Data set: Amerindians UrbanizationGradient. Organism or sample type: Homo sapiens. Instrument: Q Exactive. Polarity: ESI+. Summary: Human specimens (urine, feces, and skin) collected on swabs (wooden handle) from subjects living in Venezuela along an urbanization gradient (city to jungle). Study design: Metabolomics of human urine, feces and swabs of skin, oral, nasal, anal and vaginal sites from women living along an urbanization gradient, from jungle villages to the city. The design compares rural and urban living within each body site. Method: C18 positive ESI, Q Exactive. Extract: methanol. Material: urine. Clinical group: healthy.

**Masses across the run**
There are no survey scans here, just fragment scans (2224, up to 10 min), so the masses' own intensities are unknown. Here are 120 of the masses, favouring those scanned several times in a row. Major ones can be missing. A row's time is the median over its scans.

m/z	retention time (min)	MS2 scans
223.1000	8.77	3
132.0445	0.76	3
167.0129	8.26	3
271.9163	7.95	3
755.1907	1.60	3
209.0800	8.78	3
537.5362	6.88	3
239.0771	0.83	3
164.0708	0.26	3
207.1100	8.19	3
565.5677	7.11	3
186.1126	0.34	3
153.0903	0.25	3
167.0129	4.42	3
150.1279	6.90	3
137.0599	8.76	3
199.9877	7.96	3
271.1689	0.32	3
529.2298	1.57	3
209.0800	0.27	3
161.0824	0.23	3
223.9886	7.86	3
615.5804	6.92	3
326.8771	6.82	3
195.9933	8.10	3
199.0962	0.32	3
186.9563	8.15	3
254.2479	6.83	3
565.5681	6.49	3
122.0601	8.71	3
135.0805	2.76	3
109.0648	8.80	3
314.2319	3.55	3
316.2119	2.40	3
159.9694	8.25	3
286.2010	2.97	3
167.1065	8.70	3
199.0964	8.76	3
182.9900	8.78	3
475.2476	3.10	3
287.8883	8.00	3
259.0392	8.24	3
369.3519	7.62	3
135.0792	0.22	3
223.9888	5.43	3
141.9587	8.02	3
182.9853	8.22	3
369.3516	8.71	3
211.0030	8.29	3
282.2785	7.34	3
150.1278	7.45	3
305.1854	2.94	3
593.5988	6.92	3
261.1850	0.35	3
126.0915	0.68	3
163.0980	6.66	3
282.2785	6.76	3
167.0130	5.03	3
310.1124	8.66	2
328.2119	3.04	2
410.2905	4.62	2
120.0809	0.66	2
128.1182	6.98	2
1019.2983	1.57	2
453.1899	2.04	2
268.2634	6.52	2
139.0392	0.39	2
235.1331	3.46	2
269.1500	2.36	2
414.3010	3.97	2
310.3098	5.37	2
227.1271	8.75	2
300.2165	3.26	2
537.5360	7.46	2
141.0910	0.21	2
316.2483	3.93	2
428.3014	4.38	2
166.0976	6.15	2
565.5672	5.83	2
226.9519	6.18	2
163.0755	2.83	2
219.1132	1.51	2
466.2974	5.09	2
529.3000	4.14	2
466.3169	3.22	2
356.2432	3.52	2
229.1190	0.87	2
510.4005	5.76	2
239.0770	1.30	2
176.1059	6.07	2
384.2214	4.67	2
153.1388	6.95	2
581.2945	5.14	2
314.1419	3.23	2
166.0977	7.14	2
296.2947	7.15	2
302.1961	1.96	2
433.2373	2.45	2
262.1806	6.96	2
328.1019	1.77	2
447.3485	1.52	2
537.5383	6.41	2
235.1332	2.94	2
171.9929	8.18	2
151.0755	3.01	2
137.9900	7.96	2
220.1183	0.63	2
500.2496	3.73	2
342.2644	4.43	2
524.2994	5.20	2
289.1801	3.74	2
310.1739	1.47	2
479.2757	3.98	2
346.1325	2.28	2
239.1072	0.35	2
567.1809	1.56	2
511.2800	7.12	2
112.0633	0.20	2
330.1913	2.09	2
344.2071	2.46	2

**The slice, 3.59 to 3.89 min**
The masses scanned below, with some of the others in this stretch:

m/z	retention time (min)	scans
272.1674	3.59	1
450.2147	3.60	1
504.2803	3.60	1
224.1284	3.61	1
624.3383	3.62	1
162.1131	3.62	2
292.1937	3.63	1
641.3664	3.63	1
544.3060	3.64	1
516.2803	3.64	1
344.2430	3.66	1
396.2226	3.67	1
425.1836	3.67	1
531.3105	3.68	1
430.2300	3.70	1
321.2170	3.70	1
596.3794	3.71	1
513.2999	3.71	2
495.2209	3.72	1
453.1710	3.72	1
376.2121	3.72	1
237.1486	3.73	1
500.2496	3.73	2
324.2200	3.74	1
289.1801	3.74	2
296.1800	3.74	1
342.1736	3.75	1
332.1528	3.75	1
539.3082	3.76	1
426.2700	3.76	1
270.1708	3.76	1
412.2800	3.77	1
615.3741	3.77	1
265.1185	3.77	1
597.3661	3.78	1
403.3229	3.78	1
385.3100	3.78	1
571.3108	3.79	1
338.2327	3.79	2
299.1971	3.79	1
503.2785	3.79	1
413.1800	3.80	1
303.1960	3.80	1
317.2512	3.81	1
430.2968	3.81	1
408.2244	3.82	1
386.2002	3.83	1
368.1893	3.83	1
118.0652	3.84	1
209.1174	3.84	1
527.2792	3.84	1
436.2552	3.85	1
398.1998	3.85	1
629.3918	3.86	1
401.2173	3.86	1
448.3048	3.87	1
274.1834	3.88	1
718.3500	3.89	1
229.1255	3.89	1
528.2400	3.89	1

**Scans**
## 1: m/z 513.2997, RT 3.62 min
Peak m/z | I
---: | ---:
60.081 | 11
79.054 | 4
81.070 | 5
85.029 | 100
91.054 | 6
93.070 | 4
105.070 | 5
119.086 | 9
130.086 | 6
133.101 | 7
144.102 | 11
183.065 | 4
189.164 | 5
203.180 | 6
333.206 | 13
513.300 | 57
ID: Low-mass fragments fit 144.102 C7H14NO2+, 133.101 C10H13+, 130.086 C6H12NO2+, 119.086 C9H11+, 105.070 C8H9+, 91.054 C7H7+, 85.029 C4H5O2+, 60.081 C3H10N+. Commonly read as 85.029 (the acylcarnitine marker), though other structures fit. Ranked ion formulas (unconfirmed): C26H45N2O6S+ 0.46. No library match.

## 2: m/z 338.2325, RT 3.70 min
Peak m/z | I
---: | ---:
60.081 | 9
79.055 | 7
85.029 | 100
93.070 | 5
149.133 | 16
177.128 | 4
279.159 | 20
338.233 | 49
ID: acylcarnitine; CAR 12:3; C19H31NO4; [M+H]+.
Peak assignments:
- 60.081: C3H10N+
- 79.055: C6H7+
- 85.029: C4H5O2+
- 93.070: C7H9+
- 149.133: C11H17+
- 177.128: C12H17O+
- 279.159: C16H23O4+
- 338.233: precursor

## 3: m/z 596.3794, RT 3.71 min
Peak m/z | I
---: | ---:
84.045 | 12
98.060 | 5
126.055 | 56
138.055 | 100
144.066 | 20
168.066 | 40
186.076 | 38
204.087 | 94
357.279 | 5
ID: [M+H]+ of C32H53NO9; a weak lead is CC(=O)NC1C(OC2CC3C4CCC(C(C)CCC(=O)O)C4(C)CCC3C3(C)CCC(O)CC23)OC(CO)C(O)C1O or something close to it. Estimated probability 0.52.
Structure candidates for C32H53NO9 [M+H]+, most likely first:
- CC(=O)NC1C(OC2CC3C4CCC(C(C)CCC(=O)O)C4(C)CCC3C3(C)CCC(O)CC23)OC(CO)C(O)C1O (0.11)
- CC(=O)NC1C(OC2CCC3(C)C(C2)CC(O)C2C3CCC3(C)C(C(C)CCC(=O)O)CCC23)OC(CO)C(O)C1O (0.08)
- CC(=O)NC1C(OC2CC3CC(O)CCC3(C)C3CCC4(C)C(C(C)CCC(=O)O)CCC4C23)OC(CO)C(O)C1O (0.05)
- CC(=O)NC1C(OC2CCC3(C)C(CCC4C3CC(O)C3(C)C(C(C)CCC(=O)O)CCC43)C2)OC(CO)C(O)C1O (0.05)
- CC(=O)NC1C(OC2CCC3(C)C(C2)C(O)CC2C4CCC(C(C)CCC(=O)O)C4(C)CCC23)OC(CO)C(O)C1O (0.04)
- something else (0.67)
Peak assignments:
- 84.045: C4H6NO+
- 98.060: C5H8NO+
- 126.055: C6H8NO2+
- 138.055: C7H8NO2+
- 144.066: C6H10NO3+
- 168.066: C8H10NO3+
- 186.076: C8H12NO4+
- 204.087: C8H14NO5+
- 357.279: C24H37O2+

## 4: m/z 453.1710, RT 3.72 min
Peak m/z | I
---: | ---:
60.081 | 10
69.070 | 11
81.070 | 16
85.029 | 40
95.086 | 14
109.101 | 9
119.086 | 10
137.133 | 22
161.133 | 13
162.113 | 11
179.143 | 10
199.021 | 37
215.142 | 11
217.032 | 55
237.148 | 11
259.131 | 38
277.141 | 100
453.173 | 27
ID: Likely formula C20H30O10 ([M+Na]+, ion C20H30NaO10+). A better scan would help confirm this. Estimated probability 0.74.
Peak assignments:
- 69.070: C5H9+
- 81.070: C6H9+
- 85.029: C4H5O2+
- 95.086: C7H11+
- 109.101: C8H13+
- 119.086: C9H11+
- 137.133: C10H17+
- 161.133: C12H17+
- 179.143: C12H19O+
- 199.021: C6H8NaO6+
- 215.142: C13H20NaO+
- 217.032: C6H10NaO7+
- 237.148: C14H21O3+
- 259.131: C14H20NaO3+
- 277.141: C14H22NaO4+
- 453.173: precursor

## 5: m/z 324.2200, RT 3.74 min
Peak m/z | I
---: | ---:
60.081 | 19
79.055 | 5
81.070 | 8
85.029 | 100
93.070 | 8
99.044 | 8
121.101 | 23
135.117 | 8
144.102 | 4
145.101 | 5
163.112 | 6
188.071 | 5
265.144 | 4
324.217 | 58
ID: Tentative composition C18H30NO4+. Estimated probability 0.79.
Peak assignments:
- 60.081: C3H10N+
- 79.055: C6H7+
- 81.070: C6H9+
- 85.029: C4H5O2+
- 93.070: C7H9+
- 99.044: C5H7O2+
- 121.101: C9H13+
- 135.117: C10H15+
- 144.102: C7H14NO2+
- 145.101: C11H13+
- 163.112: C11H15O+
- 265.144: C15H21O4+
- 324.217: precursor

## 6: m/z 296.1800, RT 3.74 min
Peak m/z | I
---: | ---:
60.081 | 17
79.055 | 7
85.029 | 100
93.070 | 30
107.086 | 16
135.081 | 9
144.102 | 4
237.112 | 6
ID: Low-mass fragments fit 135.081 C9H11O+, 107.086 C8H11+, 93.070 C7H9+, 85.029 C4H5O2+, 79.055 C6H7+, 60.081 C3H10N+. Commonly read as 85.029 (the acylcarnitine marker), though other structures fit. No formula scored well. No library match.

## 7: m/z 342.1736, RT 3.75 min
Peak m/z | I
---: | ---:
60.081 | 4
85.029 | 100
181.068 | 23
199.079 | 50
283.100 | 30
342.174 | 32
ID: Tentative composition C17H28NO4S+. This ion alone may not settle the call. Estimated probability 0.73.
Peak assignments:
- 60.081: C3H10N+
- 85.029: C4H5O2+
- 181.068: C10H13OS+
- 199.079: C10H15O2S+
- 283.100: C14H19O4S+
- 342.174: precursor

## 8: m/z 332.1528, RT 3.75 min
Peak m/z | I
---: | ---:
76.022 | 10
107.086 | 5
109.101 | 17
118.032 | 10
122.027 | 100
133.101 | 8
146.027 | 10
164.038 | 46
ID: Likely formula C15H25NO5S ([M+H]+, ion C15H26NO5S+). Estimated probability 0.90.
Peak assignments:
- 76.022: C2H6NS+
- 107.086: C8H11+
- 109.101: C8H13+
- 118.032: C4H8NOS+
- 122.027: C3H8NO2S+
- 133.101: C10H13+
- 146.027: C5H8NO2S+
- 164.038: C5H10NO3S+

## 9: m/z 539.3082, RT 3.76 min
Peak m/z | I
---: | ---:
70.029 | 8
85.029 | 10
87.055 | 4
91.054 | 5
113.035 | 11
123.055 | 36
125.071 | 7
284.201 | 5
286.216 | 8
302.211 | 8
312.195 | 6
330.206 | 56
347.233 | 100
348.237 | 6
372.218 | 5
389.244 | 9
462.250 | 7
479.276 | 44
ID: Low-mass fragments fit 125.071 C6H9N2O+, 123.055 C6H7N2O+, 113.035 C4H5N2O2+, 85.029 C4H5O2+, 70.029 C3H4NO+. Ranked ion formulas (unconfirmed): C26H43N4O8+ 0.17. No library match.

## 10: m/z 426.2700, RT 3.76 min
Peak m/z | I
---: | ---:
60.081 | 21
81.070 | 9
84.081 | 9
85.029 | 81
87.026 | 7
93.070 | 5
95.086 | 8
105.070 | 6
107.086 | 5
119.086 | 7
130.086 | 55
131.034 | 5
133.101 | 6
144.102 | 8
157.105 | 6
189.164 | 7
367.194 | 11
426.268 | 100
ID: Tentative composition C19H40NO9+. This ion alone may not settle the call. Estimated probability 0.58.
Peak assignments:
- 60.081: C3H10N+
- 81.070: C6H9+
- 84.081: C5H10N+
- 85.029: C4H5O2+
- 93.070: C7H9+
- 95.086: C7H11+
- 105.070: C8H9+
- 107.086: C8H11+
- 119.086: C9H11+
- 130.086: C6H12NO2+
- 131.034: C5H7O4+
- 133.101: C10H13+
- 144.102: C7H14NO2+
- 189.164: C14H21+
- 426.268: precursor

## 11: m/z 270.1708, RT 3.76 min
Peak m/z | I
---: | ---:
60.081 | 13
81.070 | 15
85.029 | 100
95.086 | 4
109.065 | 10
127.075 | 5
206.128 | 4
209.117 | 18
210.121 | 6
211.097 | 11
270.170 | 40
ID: [M+H]+ of CAR 7:2, C14H23NO4 (rule-based lipid annotation).
Peak assignments:
- 60.081: C3H10N+
- 81.070: C6H9+
- 85.029: C4H5O2+
- 95.086: C7H11+
- 109.065: C7H9O+
- 127.075: C7H11O2+
- 209.117: C12H17O3+
- 211.097: C11H15O4+
- 270.170: precursor

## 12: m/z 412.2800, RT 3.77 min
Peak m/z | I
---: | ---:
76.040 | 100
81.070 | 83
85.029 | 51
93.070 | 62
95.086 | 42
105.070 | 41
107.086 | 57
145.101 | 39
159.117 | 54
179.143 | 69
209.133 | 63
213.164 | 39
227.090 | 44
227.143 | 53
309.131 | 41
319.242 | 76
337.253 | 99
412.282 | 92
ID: Low-mass fragments fit 159.117 C12H15+, 145.101 C11H13+, 107.086 C8H11+, 105.070 C8H9+, 95.086 C7H11+, 93.070 C7H9+, 85.029 C4H5O2+, 81.070 C6H9+, 76.040 C2H6NO2+. No formula scored well. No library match.

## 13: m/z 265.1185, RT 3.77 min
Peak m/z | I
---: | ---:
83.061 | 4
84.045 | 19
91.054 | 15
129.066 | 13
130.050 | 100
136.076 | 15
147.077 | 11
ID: Phenylacetylglutamine, C13H16N2O4, [M+H]+, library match (level 2). SMILES C(N)(=O)CCC(NC(=O)Cc1ccccc1)C(=O)O Isomers are not excluded.
Peak assignments:
- 83.061: C4H7N2+
- 84.045: C4H6NO+
- 91.054: C7H7+ benzyl/tropylium
- 129.066: C5H9N2O2+
- 130.050: C5H8NO3+
- 136.076: C8H10NO+
- 147.077: C5H11N2O3+

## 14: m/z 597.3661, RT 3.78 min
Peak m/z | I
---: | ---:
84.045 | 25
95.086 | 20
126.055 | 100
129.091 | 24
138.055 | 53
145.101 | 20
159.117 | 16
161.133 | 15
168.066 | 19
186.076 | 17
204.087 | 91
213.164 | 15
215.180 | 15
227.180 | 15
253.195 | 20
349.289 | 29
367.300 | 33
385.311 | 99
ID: Low-mass fragments fit 168.066 C8H10NO3+, 161.133 C12H17+, 159.117 C12H15+, 145.101 C11H13+, 138.055 C7H8NO2+, 129.091 C7H13O2+, 126.055 C6H8NO2+, 95.086 C7H11+, 84.045 C4H6NO+. Commonly read as 84.045 (glutamate or glutamine fragment), though other structures fit. No formula scored well. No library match.

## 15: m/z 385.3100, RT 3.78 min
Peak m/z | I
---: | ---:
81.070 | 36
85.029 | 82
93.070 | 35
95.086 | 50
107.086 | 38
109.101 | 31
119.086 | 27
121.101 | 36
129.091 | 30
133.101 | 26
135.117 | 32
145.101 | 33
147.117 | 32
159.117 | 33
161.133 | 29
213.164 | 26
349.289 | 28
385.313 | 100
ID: Losses from the precursor: 2 H2O to 349.289. Low-mass fragments fit 161.133 C12H17+, 159.117 C12H15+, 147.117 C11H15+, 145.101 C11H13+, 135.117 C10H15+, 133.101 C10H13+, 129.091 C7H13O2+, 121.101 C9H13+, 119.086 C9H11+, 109.101 C8H13+, 107.086 C8H11+, 95.086 C7H11+, 93.070 C7H9+, 85.029 C4H5O2+, 81.070 C6H9+. No formula scored well. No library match.

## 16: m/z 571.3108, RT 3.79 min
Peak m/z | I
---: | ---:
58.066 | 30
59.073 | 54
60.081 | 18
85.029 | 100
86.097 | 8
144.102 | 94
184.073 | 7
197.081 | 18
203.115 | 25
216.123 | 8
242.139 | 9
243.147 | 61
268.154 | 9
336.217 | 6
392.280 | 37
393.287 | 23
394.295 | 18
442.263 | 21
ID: Low-mass fragments fit 144.102 C7H14NO2+, 86.097 C5H12N+, 85.029 C4H5O2+, 60.081 C3H10N+, 58.066 C3H8N+. Commonly read as 85.029 (the acylcarnitine marker), though other structures fit. No formula scored well. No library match.

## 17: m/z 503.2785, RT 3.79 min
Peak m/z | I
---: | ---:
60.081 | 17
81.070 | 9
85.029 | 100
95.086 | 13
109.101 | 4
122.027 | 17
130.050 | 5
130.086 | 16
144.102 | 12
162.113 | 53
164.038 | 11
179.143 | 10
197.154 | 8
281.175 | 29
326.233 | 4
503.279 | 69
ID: Tentative composition C24H43N2O7S+. Estimated probability 0.67.
Structure candidates for C24H42N2O7S [M+H]+, most likely first:
- CCCCCCCC=CC(CC(=O)OC(CC(=O)[O-])C[N+](C)(C)C)SCC(NC(C)=O)C(=O)O (in silico) (0.10)
- CCCCCCCC=CC(CC(=O)OC(CCC(=O)[O-])[N+](C)(C)C)SCC(NC(C)=O)C(=O)O (in silico) (0.04)
- something else (0.86)
Peak assignments:
- 60.081: C3H10N+
- 81.070: C6H9+
- 85.029: C4H5O2+
- 95.086: C7H11+
- 109.101: C8H13+
- 122.027: C3H8NO2S+
- 130.050: C5H8NO3+
- 130.086: C6H12NO2+
- 144.102: C7H14NO2+
- 162.113: C7H16NO3+
- 164.038: C5H10NO3S+
- 179.143: C12H19O+
- 197.154: C12H21O2+
- 281.175: C16H25O4+
- 326.233: C18H32NO4+
- 503.279: precursor

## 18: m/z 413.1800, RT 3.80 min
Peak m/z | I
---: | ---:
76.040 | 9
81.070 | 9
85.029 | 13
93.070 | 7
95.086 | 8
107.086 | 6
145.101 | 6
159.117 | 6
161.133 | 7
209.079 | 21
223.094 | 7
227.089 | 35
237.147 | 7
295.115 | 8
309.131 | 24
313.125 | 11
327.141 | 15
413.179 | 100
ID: Likely formula C18H30O9 ([M+Na]+, ion C18H30NaO9+). Estimated probability 0.87.
Peak assignments:
- 81.070: C6H9+
- 85.029: C4H5O2+
- 93.070: C7H9+
- 95.086: C7H11+
- 107.086: C8H11+
- 145.101: C11H13+
- 159.117: C12H15+
- 161.133: C12H17+
- 209.079: C9H14NaO4+
- 223.094: C10H16NaO4+
- 227.089: C9H16NaO5+
- 237.147: C12H22NaO3+
- 295.115: C13H20NaO6+
- 309.131: C14H22NaO6+
- 313.125: C13H22NaO7+
- 327.141: C14H24NaO7+
- 413.179: precursor

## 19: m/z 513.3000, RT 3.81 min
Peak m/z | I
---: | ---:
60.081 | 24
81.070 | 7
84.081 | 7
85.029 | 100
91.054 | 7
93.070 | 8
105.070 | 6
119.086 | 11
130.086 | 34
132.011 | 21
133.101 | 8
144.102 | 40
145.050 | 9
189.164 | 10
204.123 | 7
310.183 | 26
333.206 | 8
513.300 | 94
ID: Low-mass fragments fit 144.102 C7H14NO2+, 133.101 C10H13+, 130.086 C6H12NO2+, 119.086 C9H11+, 105.070 C8H9+, 93.070 C7H9+, 91.054 C7H7+, 85.029 C4H5O2+, 84.081 C5H10N+, 81.070 C6H9+, 60.081 C3H10N+. Commonly read as 85.029 (the acylcarnitine marker), though other structures fit. Ranked ion formulas (unconfirmed): C26H45N2O6S+ 0.40. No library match.

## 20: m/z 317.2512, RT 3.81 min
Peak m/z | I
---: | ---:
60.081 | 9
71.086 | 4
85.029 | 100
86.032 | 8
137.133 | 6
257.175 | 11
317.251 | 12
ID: The ion is C17H34NO4+. The selected precursor is its M+1 isotope peak. Estimated probability 0.94.

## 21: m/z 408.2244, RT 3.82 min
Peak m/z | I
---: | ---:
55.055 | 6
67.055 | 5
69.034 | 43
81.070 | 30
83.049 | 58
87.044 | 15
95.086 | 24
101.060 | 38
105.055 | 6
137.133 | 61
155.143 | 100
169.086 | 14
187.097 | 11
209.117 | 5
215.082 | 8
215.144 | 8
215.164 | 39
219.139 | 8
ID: Comes out with scan 18, and the two masses fit one molecule, C18H30O9, as [M+Na]+ there and [M+NH4]+ here. So this ion is probably C18H34NO9+.
Peak assignments:
- 55.055: C4H7+
- 67.055: C5H7+
- 69.034: C4H5O+
- 81.070: C6H9+
- 83.049: C5H7O+
- 87.044: C4H7O2+
- 95.086: C7H11+
- 101.060: C5H9O2+
- 105.055: C4H9O3+
- 137.133: C10H17+
- 155.143: C10H19O+
- 169.086: C9H13O3+
- 187.097: C9H15O4+
- 209.117: C12H17O3+
- 215.144: C15H19O+
- 215.164: C12H23O3+
- 219.139: C14H19O2+

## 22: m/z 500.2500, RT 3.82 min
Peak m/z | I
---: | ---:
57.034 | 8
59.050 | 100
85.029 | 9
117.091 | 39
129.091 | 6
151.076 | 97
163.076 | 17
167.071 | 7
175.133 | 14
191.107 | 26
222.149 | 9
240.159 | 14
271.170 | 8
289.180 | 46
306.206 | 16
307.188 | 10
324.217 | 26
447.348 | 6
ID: Tentative composition C24H38NO10+. Estimated probability 0.70.
Peak assignments:
- 57.034: C3H5O+
- 59.050: C3H7O+
- 85.029: C4H5O2+
- 117.091: C6H13O2+
- 129.091: C7H13O2+
- 151.076: C9H11O2+
- 163.076: C10H11O2+
- 167.071: C9H11O3+
- 175.133: C9H19O3+
- 191.107: C12H15O2+
- 222.149: C13H20NO2+
- 240.159: C13H22NO3+
- 271.170: C18H23O2+
- 289.180: C18H25O3+
- 306.206: C18H28NO3+
- 324.217: C18H30NO4+

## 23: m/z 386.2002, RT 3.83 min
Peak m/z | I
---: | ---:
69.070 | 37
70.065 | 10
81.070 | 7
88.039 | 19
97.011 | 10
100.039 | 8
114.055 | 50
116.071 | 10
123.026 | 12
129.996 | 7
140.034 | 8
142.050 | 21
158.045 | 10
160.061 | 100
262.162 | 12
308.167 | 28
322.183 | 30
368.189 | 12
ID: Tentative composition C19H32NO5S+. Estimated probability 0.81.
Peak assignments:
- 69.070: C5H9+
- 70.065: C4H8N+
- 81.070: C6H9+
- 88.039: C3H6NO2+
- 97.011: C5H5S+
- 100.039: C4H6NO2+
- 114.055: C5H8NO2+
- 116.071: C5H10NO2+
- 123.026: C7H7S+
- 129.996: C4H4NO2S+
- 140.034: C6H6NO3+
- 142.050: C6H8NO3+
- 158.045: C6H8NO4+
- 160.061: C6H10NO4+
- 262.162: C16H24NS+
- 308.167: C17H26NO2S+
- 322.183: C18H28NO2S+
- 368.189: C19H30NO4S+

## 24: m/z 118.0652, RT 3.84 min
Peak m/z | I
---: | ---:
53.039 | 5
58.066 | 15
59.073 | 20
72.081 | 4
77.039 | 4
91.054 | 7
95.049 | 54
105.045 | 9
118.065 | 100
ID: The ion is C8H8N+.

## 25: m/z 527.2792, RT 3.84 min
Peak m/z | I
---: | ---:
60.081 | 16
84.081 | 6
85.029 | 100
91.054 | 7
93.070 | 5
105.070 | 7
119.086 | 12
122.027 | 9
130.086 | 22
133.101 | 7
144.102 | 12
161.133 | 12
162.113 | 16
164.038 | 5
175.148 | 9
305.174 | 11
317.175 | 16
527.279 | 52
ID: Ranked ion formulas (unconfirmed): C26H43N2O7S+ 0.58. Assuming C26H43N2O7S+: assigned product ions: 317.175 C19H25O4+, 305.174 C18H25O4+, 175.148 C13H19+, 164.038 C5H10NO3S+, 162.113 C7H16NO3+, 161.133 C12H17+, 144.102 C7H14NO2+, 133.101 C10H13+, 130.086 C6H12NO2+, 122.027 C3H8NO2S+, 119.086 C9H11+, 105.070 C8H9+, 93.070 C7H9+, 91.054 C7H7+, 85.029 C4H5O2+, 84.081 C5H10N+, 60.081 C3H10N+. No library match.

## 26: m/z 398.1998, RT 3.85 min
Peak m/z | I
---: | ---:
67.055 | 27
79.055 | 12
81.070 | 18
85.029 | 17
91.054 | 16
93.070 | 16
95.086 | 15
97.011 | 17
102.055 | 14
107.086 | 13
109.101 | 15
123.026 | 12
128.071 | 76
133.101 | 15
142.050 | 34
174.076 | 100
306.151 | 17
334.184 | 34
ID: Tentative composition C20H32NO5S+. Estimated probability 0.89.
Peak assignments:
- 67.055: C5H7+
- 79.055: C6H7+
- 81.070: C6H9+
- 85.029: C4H5O2+
- 91.054: C7H7+
- 93.070: C7H9+
- 95.086: C7H11+
- 97.011: C5H5S+
- 102.055: C4H8NO2+
- 107.086: C8H11+
- 109.101: C8H13+
- 123.026: C7H7S+
- 128.071: C6H10NO2+
- 133.101: C10H13+
- 142.050: C6H8NO3+
- 174.076: C7H12NO4+
- 306.151: C17H24NO2S+
- 334.184: C19H28NO2S+

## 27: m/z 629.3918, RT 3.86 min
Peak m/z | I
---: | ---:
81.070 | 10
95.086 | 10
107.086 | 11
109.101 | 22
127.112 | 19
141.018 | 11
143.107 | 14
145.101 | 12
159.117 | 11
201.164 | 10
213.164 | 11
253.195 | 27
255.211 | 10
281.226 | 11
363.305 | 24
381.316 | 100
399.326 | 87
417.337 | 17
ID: Likely formula C33H56O11 ([M+H]+, ion C33H57O11+). Estimated probability 0.93.
Peak assignments:
- 81.070: C6H9+
- 95.086: C7H11+
- 107.086: C8H11+
- 109.101: C8H13+
- 127.112: C8H15O+
- 141.018: C6H5O4+
- 143.107: C8H15O2+
- 145.101: C11H13+
- 159.117: C12H15+
- 201.164: C15H21+
- 213.164: C16H21+
- 253.195: C19H25+
- 255.211: C19H27+
- 281.226: C21H29+
- 399.326: C27H43O2+
- 417.337: C27H45O3+

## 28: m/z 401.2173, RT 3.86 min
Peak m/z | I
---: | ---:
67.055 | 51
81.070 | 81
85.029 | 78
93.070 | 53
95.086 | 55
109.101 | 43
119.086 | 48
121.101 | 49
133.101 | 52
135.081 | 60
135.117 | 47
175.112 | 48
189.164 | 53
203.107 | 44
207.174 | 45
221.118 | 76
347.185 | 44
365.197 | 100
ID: Likely formula C20H32O8 ([M+H]+, ion C20H33O8+). Estimated probability 0.79.
Structure candidates for C20H32O8 [M+H]+, most likely first:
- CCCCCC(O)C=CC1OOC(C=CC(O)CCCC(=O)O)C2CC1OO2 (0.18)
- Ryanodol, CC1CCC2(O)C3(C)CC4(O)OC2(C1O)C1(O)C3(O)C(O)C(O)(C(C)C)C41C (0.12)
- CCCCCC(O)C=CC1OC(O)(C(=O)C=CC(O)CCCC(=O)O)CC1O (0.04)
- something else (0.66)
Peak assignments:
- 67.055: C5H7+
- 81.070: C6H9+
- 85.029: C4H5O2+
- 93.070: C7H9+
- 95.086: C7H11+
- 109.101: C8H13+
- 119.086: C9H11+
- 121.101: C9H13+
- 133.101: C10H13+
- 135.081: C9H11O+
- 135.117: C10H15+
- 175.112: C12H15O+
- 189.164: C14H21+
- 203.107: C13H15O2+
- 207.174: C14H23O+
- 221.118: C13H17O3+
- 347.185: C20H27O5+
- 365.197: C20H29O6+

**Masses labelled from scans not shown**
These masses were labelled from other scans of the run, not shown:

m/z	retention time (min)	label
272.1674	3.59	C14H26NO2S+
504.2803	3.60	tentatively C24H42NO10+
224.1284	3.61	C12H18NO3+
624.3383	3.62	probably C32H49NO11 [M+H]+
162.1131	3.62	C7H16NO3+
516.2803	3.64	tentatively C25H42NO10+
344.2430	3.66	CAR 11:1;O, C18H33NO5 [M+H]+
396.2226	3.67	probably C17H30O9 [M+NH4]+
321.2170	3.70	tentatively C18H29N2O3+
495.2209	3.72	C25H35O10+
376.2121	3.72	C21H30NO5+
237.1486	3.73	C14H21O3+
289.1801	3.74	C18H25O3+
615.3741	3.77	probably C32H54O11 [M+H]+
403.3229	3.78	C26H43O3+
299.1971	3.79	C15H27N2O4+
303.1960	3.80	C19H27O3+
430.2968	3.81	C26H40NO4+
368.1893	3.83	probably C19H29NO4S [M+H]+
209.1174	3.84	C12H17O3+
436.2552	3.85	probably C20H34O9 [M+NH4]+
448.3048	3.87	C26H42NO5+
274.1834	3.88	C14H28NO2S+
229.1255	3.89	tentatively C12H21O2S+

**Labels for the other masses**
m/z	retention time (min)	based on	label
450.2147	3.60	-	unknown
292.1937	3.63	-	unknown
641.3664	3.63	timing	probably [M+NH4]+ of the molecule that gives 624.3383 (C32H49NO11)
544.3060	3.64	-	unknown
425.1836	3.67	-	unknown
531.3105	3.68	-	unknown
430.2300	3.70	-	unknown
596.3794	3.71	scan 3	tentatively CC(=O)NC1C(OC2CC3C4CCC(C(C)CCC(=O)O)C4(C)CCC3C3(C)CCC(O)CC23)OC(CO)C(O)C1O or an isomer, C32H53NO9 [M+H]+
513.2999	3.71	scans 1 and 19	unknown
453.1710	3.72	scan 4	probably C20H30O10 [M+Na]+
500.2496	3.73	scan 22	tentatively C24H38NO10+
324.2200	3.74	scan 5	tentatively C18H30NO4+
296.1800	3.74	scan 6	unknown
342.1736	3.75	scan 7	tentatively C17H28NO4S+
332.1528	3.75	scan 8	probably C15H25NO5S [M+H]+
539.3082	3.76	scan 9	unknown
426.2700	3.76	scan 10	tentatively C19H40NO9+
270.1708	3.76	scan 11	CAR 7:2, C14H23NO4 [M+H]+
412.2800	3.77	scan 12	unknown
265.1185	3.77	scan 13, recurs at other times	putatively Phenylacetylglutamine, C13H16N2O4 [M+H]+ (perhaps background, or a peak's tail)
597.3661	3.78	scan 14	unknown
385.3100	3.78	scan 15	unknown
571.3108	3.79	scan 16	unknown
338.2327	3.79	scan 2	CAR 12:3, C19H31NO4 [M+H]+
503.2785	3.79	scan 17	tentatively C24H43N2O7S+
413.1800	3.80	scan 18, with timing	probably [M+Na]+ of the molecule that gives 408.2244 (C18H30O9)
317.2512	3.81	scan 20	perhaps an isotope peak of C17H34NO4+
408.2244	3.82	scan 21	probably C18H30O9 [M+NH4]+
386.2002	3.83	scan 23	tentatively C19H32NO5S+
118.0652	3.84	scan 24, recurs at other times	probably C8H8N+ (perhaps background, or a peak's tail)
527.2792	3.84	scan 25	unknown
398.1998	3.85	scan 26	tentatively C20H32NO5S+
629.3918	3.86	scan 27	probably C33H56O11 [M+H]+
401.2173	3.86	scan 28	probably C20H32O8 [M+H]+
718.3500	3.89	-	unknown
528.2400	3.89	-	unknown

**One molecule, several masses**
- At 3.62 min, 2 masses probably come from one molecule, C32H49NO11: 624.3383 [M+H]+ and 641.3664 [M+NH4]+.
- At 3.82 min, 2 masses probably come from one molecule, C18H30O9: 408.2244 [M+NH4]+ and 413.1800 [M+Na]+.